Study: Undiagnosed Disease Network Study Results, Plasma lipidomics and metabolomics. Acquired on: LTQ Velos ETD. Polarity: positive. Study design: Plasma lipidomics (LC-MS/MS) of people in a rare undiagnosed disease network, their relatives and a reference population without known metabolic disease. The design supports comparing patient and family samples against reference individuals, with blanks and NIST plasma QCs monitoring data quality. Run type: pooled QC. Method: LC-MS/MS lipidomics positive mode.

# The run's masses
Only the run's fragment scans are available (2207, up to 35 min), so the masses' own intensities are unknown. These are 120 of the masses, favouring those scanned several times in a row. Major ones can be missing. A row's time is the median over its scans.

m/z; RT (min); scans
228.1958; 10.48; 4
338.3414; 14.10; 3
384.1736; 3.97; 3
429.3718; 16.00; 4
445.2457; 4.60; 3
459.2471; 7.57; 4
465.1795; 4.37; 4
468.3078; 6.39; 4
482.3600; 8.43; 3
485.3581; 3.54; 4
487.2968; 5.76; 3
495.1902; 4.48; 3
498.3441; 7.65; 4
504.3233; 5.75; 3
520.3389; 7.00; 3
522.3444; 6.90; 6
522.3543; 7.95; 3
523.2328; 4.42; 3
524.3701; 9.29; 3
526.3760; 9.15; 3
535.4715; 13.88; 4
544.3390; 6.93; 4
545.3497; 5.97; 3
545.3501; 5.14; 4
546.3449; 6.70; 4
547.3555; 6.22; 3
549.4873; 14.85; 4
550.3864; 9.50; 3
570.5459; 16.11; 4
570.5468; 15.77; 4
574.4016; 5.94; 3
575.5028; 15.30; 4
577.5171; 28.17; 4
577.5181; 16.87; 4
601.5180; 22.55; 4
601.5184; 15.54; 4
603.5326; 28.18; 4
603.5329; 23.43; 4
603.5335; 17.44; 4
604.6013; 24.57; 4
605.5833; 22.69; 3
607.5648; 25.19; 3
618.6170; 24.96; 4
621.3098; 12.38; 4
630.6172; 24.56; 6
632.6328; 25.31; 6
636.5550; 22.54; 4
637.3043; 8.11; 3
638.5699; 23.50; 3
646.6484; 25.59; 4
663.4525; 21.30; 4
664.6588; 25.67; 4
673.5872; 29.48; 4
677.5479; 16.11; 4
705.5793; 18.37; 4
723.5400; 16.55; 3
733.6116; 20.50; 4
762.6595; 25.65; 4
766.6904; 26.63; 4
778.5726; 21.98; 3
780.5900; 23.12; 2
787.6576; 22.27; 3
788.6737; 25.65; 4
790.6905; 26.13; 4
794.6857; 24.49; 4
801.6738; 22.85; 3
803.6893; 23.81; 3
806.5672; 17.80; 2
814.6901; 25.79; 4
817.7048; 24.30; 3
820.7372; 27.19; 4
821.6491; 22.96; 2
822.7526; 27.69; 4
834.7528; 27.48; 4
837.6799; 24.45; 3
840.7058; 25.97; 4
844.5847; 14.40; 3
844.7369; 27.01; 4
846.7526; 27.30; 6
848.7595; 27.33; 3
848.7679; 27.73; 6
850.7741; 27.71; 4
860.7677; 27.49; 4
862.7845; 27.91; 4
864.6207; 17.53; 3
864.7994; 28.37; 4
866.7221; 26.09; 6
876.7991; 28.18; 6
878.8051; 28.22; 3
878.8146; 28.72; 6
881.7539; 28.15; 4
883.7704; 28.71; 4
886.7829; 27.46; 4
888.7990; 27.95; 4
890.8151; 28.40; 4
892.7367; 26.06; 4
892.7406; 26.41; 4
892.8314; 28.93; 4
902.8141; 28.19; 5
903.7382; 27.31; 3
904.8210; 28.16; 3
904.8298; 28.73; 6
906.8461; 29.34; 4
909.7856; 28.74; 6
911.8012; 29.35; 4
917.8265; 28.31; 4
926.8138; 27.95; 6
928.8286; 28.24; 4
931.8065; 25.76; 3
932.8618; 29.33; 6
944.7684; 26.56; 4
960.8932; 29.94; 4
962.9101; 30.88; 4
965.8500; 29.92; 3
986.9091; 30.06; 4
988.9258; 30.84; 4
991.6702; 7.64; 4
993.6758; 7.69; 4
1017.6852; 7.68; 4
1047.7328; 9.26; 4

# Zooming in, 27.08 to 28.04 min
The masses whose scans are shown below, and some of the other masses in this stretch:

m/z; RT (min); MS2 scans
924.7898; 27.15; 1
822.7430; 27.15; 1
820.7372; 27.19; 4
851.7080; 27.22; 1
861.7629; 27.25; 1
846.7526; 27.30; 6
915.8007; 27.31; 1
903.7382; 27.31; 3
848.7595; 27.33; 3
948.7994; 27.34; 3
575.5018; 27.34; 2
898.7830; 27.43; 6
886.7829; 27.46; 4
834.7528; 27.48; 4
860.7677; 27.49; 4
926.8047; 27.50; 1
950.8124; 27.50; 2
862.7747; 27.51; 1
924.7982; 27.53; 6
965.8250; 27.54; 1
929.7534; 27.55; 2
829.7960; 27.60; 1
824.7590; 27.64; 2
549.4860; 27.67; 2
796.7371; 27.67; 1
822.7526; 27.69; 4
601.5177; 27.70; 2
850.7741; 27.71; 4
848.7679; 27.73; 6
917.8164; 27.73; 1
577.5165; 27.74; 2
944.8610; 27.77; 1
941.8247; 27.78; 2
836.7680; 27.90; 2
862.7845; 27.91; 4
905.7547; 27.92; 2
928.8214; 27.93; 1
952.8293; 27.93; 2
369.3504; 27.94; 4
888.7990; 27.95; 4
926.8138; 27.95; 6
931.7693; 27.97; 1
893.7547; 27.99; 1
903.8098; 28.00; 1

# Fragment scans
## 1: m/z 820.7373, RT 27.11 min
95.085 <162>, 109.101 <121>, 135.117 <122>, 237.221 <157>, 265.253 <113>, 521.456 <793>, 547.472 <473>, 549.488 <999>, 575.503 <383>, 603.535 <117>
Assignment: [M+NH4]+ of TG 48:2, C51H94O6 (rule-based lipid annotation).
Fragment ions:
95.085: C7H11+
109.101: C8H13+
135.117: C10H15+
237.221: C16H29O+
265.253: C18H33O+
521.456: C33H61O4+
547.472: C35H63O4+
549.488: C35H65O4+
575.503: C37H67O4+
603.535: C39H71O4+

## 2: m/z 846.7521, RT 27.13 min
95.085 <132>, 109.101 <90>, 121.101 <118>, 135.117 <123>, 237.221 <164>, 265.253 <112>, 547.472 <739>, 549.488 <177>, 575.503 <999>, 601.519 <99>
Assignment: Lipid: TG 50:3 (C53H96O6, [M+NH4]+).
Fragment ions:
95.085: C7H11+
109.101: C8H13+
121.101: C9H13+
135.117: C10H15+
237.221: C16H29O+
265.253: C18H33O+
547.472: C35H63O4+
549.488: C35H65O4+
575.503: C37H67O4+
601.519: C39H69O4+

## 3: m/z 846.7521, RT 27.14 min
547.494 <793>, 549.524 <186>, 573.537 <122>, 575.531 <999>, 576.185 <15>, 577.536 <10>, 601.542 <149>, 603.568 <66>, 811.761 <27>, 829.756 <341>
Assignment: Composition C53H100NO6+; not identified further. A better scan would help confirm this.

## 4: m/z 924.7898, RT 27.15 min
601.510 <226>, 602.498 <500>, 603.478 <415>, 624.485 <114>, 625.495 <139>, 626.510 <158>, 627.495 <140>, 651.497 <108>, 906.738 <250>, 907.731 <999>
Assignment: Composition C59H104NO6+; not identified further. What was isolated is the M+2 isotope of that ion.

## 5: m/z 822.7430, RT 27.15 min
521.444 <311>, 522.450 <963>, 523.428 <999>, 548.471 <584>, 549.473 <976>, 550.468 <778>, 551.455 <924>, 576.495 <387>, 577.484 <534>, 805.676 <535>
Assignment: Tentative composition C51H98NO6+. What was isolated is the M+2 isotope of that ion.

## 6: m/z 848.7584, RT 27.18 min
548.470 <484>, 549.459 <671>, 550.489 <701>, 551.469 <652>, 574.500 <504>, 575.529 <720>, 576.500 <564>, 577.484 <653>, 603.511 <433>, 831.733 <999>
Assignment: Tentative composition C53H100NO6+. What was isolated is the M+2 isotope of that ion.

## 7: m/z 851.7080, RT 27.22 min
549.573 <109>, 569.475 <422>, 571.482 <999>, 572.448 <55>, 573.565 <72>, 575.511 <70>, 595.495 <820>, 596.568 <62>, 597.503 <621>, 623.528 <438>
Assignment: Elutes with scan 2, and the two masses fit one molecule, C53H96O6, as [M+NH4]+ there and [M+Na]+ here. So this ion is probably C53H96NaO6+.

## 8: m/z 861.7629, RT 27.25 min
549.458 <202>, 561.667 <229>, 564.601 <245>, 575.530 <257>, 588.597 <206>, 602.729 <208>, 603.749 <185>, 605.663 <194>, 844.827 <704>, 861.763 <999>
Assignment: Tentative composition C53H101N2O6+. Another ion of the same compound would help confirm this.

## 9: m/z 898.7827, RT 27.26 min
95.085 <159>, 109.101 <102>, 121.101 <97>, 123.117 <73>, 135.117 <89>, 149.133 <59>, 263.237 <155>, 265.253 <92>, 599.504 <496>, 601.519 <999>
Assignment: [M+NH4]+ of TG 54:5, C57H100O6 (rule-based lipid annotation).
Fragment ions:
95.085: C7H11+
109.101: C8H13+
121.101: C9H13+
123.117: C9H15+
135.117: C10H15+
149.133: C11H17+
263.237: C18H31O+
265.253: C18H33O+
599.504: C39H67O4+
601.519: C39H69O4+

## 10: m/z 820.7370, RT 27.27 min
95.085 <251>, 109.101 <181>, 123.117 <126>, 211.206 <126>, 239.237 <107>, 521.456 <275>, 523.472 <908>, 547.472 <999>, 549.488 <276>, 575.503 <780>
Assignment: [M+NH4]+ of TG 48:2, C51H94O6 (rule-based lipid annotation).
Fragment ions:
95.085: C7H11+
109.101: C8H13+
123.117: C9H15+
211.206: C14H27O+
239.237: C16H31O+
521.456: C33H61O4+
523.472: C33H63O4+
547.472: C35H63O4+
549.488: C35H65O4+
575.503: C37H67O4+

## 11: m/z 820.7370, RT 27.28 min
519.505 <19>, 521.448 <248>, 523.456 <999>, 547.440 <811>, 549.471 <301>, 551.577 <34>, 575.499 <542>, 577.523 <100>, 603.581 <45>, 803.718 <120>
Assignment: Composition C51H98NO6+; not identified further.

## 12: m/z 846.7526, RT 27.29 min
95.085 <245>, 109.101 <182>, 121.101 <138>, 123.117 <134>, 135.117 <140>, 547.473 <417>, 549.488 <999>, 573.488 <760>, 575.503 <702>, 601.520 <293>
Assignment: Level 3: TG 50:3 | C53H96O6 | [M+NH4]+. Only the total of carbons and double bonds is known.
Fragment ions:
95.085: C7H11+
109.101: C8H13+
121.101: C9H13+
123.117: C9H15+
135.117: C10H15+
547.473: C35H63O4+
549.488: C35H65O4+
573.488: C37H65O4+
575.503: C37H67O4+
601.520: C39H69O4+

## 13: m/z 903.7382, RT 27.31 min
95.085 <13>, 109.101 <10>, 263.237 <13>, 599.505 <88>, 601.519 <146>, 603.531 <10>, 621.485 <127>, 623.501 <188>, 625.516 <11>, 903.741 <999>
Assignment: C57H100NaO6+; most likely C57H100O6 as [M+Na]+. No structure assigned. Estimated probability 0.95.
Fragment ions:
95.085: C7H11+
109.101: C8H13+
263.237: C18H31O+
599.505: C39H67O4+
601.519: C39H69O4+
603.531: C37H72NaO4+
625.516: C39H70NaO4+
903.741: C57H100NaO6+ (precursor)

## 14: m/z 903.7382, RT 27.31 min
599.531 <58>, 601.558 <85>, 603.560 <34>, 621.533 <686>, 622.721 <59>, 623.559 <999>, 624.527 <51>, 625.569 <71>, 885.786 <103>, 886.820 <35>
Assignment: C57H100NaO6+; most likely C57H100O6 as [M+Na]+. No structure assigned. A better scan would help confirm this. Estimated probability 0.89.

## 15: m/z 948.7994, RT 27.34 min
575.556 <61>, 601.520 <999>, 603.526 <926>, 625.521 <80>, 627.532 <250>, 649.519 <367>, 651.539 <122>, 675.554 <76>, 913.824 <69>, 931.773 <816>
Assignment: triacylglycerol; TG 58:8; C61H102O6; [M+NH4]+.
Fragment ions:
575.556: C42H71+
601.520: C39H69O4+
625.521: C41H69O4+
627.532: C41H71O4+
649.519: C43H69O4+
675.554: C42H75O6+
931.773: C61H103O6+

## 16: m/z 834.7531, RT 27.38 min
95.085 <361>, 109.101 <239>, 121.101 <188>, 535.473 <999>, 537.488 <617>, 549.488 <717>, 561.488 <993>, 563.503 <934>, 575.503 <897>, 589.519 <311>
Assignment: Lipid: TG 49:2 (C52H96O6, [M+NH4]+). Sum composition; the individual chains are not resolved.
Fragment ions:
95.085: C7H11+
109.101: C8H13+
121.101: C9H13+
535.473: C34H63O4+
537.488: C34H65O4+
549.488: C35H65O4+
561.488: C36H65O4+
563.503: C36H67O4+
575.503: C37H67O4+
589.519: C38H69O4+

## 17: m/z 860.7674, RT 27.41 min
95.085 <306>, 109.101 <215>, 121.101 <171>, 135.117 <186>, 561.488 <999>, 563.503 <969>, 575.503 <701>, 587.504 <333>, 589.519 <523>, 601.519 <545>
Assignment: Level 3: TG 51:3 | C54H98O6 | [M+NH4]+.
Fragment ions:
95.085: C7H11+
109.101: C8H13+
121.101: C9H13+
135.117: C10H15+
561.488: C36H65O4+
563.503: C36H67O4+
575.503: C37H67O4+
587.504: C38H67O4+
589.519: C38H69O4+
601.519: C39H69O4+

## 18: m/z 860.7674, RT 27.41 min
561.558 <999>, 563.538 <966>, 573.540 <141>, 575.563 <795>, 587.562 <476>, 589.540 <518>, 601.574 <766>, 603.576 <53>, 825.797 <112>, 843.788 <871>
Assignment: Tentative composition C54H102NO6+. Estimated probability 0.77.
Fragment ions:
561.558: C38H73O2+
563.538: C37H71O3+
587.562: C36H75O5+
589.540: C35H73O6+

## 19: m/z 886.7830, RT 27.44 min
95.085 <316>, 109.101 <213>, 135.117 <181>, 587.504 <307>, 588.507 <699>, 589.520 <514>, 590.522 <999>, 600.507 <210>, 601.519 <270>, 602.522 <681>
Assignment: Lipid: TG 53:4 (C56H100O6, [M+NH4]+).
Fragment ions:
95.085: C7H11+
109.101: C8H13+
135.117: C10H15+
587.504: C38H67O4+
589.520: C38H69O4+
601.519: C39H69O4+

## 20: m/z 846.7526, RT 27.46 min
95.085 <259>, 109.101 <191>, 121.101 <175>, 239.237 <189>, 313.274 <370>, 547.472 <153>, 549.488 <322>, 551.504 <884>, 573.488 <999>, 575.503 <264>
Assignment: Level 3: TG 50:3 | C53H96O6 | [M+NH4]+.
Fragment ions:
95.085: C7H11+
109.101: C8H13+
121.101: C9H13+
239.237: C16H31O+
313.274: C19H37O3+
547.472: C35H63O4+
549.488: C35H65O4+
551.504: C35H67O4+
573.488: C37H65O4+
575.503: C37H67O4+

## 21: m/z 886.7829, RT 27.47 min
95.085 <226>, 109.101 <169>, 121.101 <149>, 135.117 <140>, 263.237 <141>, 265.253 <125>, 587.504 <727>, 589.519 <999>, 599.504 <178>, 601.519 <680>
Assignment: triacylglycerol; TG 53:4; C56H100O6; [M+NH4]+. Only the total of carbons and double bonds is known.
Fragment ions:
95.085: C7H11+
109.101: C8H13+
121.101: C9H13+
135.117: C10H15+
263.237: C18H31O+
265.253: C18H33O+
587.504: C38H67O4+
589.519: C38H69O4+
599.504: C39H67O4+
601.519: C39H69O4+

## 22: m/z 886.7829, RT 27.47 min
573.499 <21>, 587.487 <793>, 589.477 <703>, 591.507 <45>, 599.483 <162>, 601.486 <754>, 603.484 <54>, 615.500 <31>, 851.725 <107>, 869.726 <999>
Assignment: Composition C56H104NO6+; not identified further. A better scan would help confirm this.

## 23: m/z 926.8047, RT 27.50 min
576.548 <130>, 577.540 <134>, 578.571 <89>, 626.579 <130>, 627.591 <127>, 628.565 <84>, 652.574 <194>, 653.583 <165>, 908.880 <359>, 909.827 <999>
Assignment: Composition C59H106NO6+; not identified further. What was isolated is the M+2 isotope of that ion.

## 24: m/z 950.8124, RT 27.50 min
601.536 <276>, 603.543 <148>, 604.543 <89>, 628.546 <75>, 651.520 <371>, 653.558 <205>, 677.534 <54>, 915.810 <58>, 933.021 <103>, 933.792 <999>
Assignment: Composition C61H108NO6+; not identified further. Estimated probability 0.92.
Fragment ions:
601.536: C43H69O+
651.520: C42H69NO4+•
933.792: C61H105O6+

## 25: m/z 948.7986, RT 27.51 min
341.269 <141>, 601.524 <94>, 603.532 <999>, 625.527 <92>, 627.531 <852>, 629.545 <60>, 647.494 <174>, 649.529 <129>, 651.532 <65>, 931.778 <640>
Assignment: Composition C61H106NO6+; not identified further.

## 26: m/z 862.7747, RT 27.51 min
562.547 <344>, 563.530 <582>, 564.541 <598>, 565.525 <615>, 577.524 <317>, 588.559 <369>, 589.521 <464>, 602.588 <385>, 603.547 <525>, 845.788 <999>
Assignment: Tentative composition C54H102NO6+. What was isolated is the M+2 isotope of that ion.

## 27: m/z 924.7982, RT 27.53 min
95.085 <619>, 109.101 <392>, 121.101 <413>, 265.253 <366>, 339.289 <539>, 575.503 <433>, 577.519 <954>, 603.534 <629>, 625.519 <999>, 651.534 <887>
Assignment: Level 3: TG 56:6 | C59H102O6 | [M+NH4]+.
Fragment ions:
95.085: C7H11+
109.101: C8H13+
121.101: C9H13+
265.253: C18H33O+
339.289: C21H39O3+
575.503: C37H67O4+
577.519: C37H69O4+
603.534: C39H71O4+
625.519: C41H69O4+
651.534: C43H71O4+

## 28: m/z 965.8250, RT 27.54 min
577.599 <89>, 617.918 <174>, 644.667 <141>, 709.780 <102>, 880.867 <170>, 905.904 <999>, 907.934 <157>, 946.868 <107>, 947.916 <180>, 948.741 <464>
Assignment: Tentative composition C61H109N2O6+. Another ion of the same compound would help confirm this. Much of the strong signal is not assigned to this ion.

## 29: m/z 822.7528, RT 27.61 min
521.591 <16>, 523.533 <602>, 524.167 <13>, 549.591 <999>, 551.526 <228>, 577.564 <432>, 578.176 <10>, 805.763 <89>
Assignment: Tentative composition C51H100NO6+.

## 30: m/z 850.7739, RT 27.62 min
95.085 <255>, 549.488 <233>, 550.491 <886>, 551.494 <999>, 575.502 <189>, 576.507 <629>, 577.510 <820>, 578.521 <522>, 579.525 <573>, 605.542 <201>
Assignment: Composition C53H102NO6+; not identified further. What was isolated is the M+2 isotope of that ion.

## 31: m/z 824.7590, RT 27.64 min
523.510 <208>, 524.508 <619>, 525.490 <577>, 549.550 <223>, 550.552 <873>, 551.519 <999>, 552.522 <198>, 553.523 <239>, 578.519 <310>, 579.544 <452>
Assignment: Tentative composition C51H100NO6+. What was isolated is the M+2 isotope of that ion.

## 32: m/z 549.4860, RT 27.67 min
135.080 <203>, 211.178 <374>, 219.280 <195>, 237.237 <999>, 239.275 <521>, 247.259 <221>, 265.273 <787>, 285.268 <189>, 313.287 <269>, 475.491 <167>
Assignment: Composition C35H65O4+; not identified further. A better scan would help confirm this.

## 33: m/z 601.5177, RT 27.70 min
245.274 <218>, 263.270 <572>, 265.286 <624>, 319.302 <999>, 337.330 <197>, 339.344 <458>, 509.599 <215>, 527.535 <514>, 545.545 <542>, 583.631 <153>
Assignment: Tentative composition C39H69O4+.

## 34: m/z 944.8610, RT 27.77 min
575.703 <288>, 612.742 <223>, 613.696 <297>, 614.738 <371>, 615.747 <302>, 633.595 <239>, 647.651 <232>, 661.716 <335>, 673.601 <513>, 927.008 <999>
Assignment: Tentative composition C60H114NO6+.

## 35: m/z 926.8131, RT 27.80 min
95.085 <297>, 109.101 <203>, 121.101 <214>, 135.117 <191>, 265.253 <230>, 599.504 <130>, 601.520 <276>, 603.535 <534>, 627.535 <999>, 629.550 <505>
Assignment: [M+NH4]+ of TG 56:5, C59H104O6 (rule-based lipid annotation).
Fragment ions:
95.085: C7H11+
109.101: C8H13+
121.101: C9H13+
135.117: C10H15+
265.253: C18H33O+
599.504: C39H67O4+
601.520: C39H69O4+
603.535: C39H71O4+
627.535: C41H71O4+
629.550: C41H73O4+

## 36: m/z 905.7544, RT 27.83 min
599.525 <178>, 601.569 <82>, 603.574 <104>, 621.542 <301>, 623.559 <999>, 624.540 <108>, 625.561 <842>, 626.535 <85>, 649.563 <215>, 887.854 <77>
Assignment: Tentative composition C59H101O6+. A better scan would help confirm this.

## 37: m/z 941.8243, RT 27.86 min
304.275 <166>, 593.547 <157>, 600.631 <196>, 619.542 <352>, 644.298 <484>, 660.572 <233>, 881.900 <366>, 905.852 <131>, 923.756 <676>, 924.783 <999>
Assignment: Composition C59H109N2O6+; not identified further. Another ion of the same compound would help confirm this.

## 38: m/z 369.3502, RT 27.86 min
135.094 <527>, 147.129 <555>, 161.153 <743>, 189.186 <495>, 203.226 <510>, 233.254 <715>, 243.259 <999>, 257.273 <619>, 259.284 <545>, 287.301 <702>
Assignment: Tentative composition C27H45+. A better scan would help confirm this. Much of the strong signal is not assigned to this ion.

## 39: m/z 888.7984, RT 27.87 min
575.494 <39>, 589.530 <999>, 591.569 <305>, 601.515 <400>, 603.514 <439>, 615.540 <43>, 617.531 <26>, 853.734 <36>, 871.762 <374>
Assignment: Tentative composition C56H106NO6+.

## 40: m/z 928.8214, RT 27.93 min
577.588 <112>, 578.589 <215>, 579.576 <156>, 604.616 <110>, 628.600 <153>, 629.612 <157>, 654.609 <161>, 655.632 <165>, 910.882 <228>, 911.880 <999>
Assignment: Composition C59H108NO6+; not identified further. What was isolated is the M+2 isotope of that ion.

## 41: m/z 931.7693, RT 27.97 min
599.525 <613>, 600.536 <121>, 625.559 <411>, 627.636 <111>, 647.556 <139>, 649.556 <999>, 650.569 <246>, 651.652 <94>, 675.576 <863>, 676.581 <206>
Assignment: Appears at about the same time as scan 35, and together they fit one molecule, C59H104O6, as [M+NH4]+ there and [M+Na]+ here. That would make the ion C59H104NaO6+.

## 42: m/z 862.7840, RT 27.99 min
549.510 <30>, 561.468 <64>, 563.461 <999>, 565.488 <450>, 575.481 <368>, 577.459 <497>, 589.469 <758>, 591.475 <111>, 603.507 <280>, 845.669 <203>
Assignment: Composition C54H104NO6+; not identified further. A better scan would help confirm this. Much of the strong signal is not assigned to this ion.

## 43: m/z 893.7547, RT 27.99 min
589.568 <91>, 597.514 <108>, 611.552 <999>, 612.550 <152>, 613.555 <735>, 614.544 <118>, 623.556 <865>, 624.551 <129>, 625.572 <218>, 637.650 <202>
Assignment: Composition C56H102NaO6+; not identified further. A better scan would help confirm this.

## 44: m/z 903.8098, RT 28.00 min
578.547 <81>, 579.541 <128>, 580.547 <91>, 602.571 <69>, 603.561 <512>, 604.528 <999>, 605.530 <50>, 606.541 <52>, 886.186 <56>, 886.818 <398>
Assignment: Composition C56H107N2O6+; not identified further.

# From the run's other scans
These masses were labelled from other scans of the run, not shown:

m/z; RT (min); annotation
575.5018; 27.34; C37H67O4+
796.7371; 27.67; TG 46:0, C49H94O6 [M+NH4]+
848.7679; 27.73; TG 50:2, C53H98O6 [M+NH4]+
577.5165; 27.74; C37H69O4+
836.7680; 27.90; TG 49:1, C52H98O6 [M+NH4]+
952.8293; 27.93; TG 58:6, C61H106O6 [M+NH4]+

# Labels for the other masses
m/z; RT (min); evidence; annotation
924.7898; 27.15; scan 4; perhaps an isotope peak of C59H104NO6+
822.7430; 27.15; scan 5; perhaps an isotope peak of C51H98NO6+
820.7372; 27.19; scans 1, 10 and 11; TG 48:2, C51H94O6 [M+NH4]+
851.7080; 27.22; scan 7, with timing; probably [M+Na]+ of the molecule that gives 846.7526 (TG 50:3)
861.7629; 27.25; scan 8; tentatively C53H101N2O6+
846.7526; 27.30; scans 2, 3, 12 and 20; TG 50:3, C53H96O6 [M+NH4]+
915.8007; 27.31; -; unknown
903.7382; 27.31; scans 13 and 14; probably C57H100O6 [M+Na]+
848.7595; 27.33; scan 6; perhaps an isotope peak of C53H100NO6+
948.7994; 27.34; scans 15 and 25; TG 58:8, C61H102O6 [M+NH4]+
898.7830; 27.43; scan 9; TG 54:5, C57H100O6 [M+NH4]+
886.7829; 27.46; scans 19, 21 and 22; TG 53:4, C56H100O6 [M+NH4]+
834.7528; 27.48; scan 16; TG 49:2, C52H96O6 [M+NH4]+
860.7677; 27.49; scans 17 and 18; TG 51:3, C54H98O6 [M+NH4]+
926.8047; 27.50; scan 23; perhaps an isotope peak of C59H106NO6+
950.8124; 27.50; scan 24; C61H108NO6+
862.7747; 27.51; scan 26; perhaps an isotope peak of C54H102NO6+
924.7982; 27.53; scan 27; TG 56:6, C59H102O6 [M+NH4]+
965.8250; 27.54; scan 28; tentatively C61H109N2O6+ (the spectrum may be mixed)
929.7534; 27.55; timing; probably [M+Na]+ of the molecule that gives 924.7982 (TG 56:6)
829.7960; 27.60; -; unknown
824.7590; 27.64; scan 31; perhaps an isotope peak of C51H100NO6+
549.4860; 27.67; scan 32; probably C35H65O4+
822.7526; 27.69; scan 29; tentatively C51H100NO6+
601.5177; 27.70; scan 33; tentatively C39H69O4+
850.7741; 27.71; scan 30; perhaps an isotope peak of C53H102NO6+
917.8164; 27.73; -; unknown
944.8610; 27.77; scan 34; tentatively C60H114NO6+
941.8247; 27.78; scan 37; probably C59H109N2O6+
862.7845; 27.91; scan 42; probably C54H104NO6+ (the spectrum may be mixed)
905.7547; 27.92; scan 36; tentatively C59H101O6+
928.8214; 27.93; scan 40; perhaps an isotope peak of C59H108NO6+
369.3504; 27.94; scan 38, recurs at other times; tentatively C27H45+ (the spectrum may be mixed) (perhaps background, or a peak's tail)
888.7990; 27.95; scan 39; tentatively C56H106NO6+
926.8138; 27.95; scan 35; TG 56:5, C59H104O6 [M+NH4]+
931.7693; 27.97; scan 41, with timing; probably [M+Na]+ of the molecule that gives 926.8138 (TG 56:5)
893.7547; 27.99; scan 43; probably C56H102NaO6+
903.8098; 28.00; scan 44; probably C56H107N2O6+

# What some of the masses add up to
- At 27.30 min, 2 masses probably come from one molecule, TG 50:3 (C53H96O6): 846.7526 [M+NH4]+ and 851.7080 [M+Na]+.
- At 27.53 min, 2 masses probably come from one molecule, TG 56:6 (C59H102O6): 924.7982 [M+NH4]+ and 929.7534 [M+Na]+.
- At 27.95 min, 2 masses probably come from one molecule, TG 56:5 (C59H104O6): 926.8138 [M+NH4]+ and 931.7693 [M+Na]+.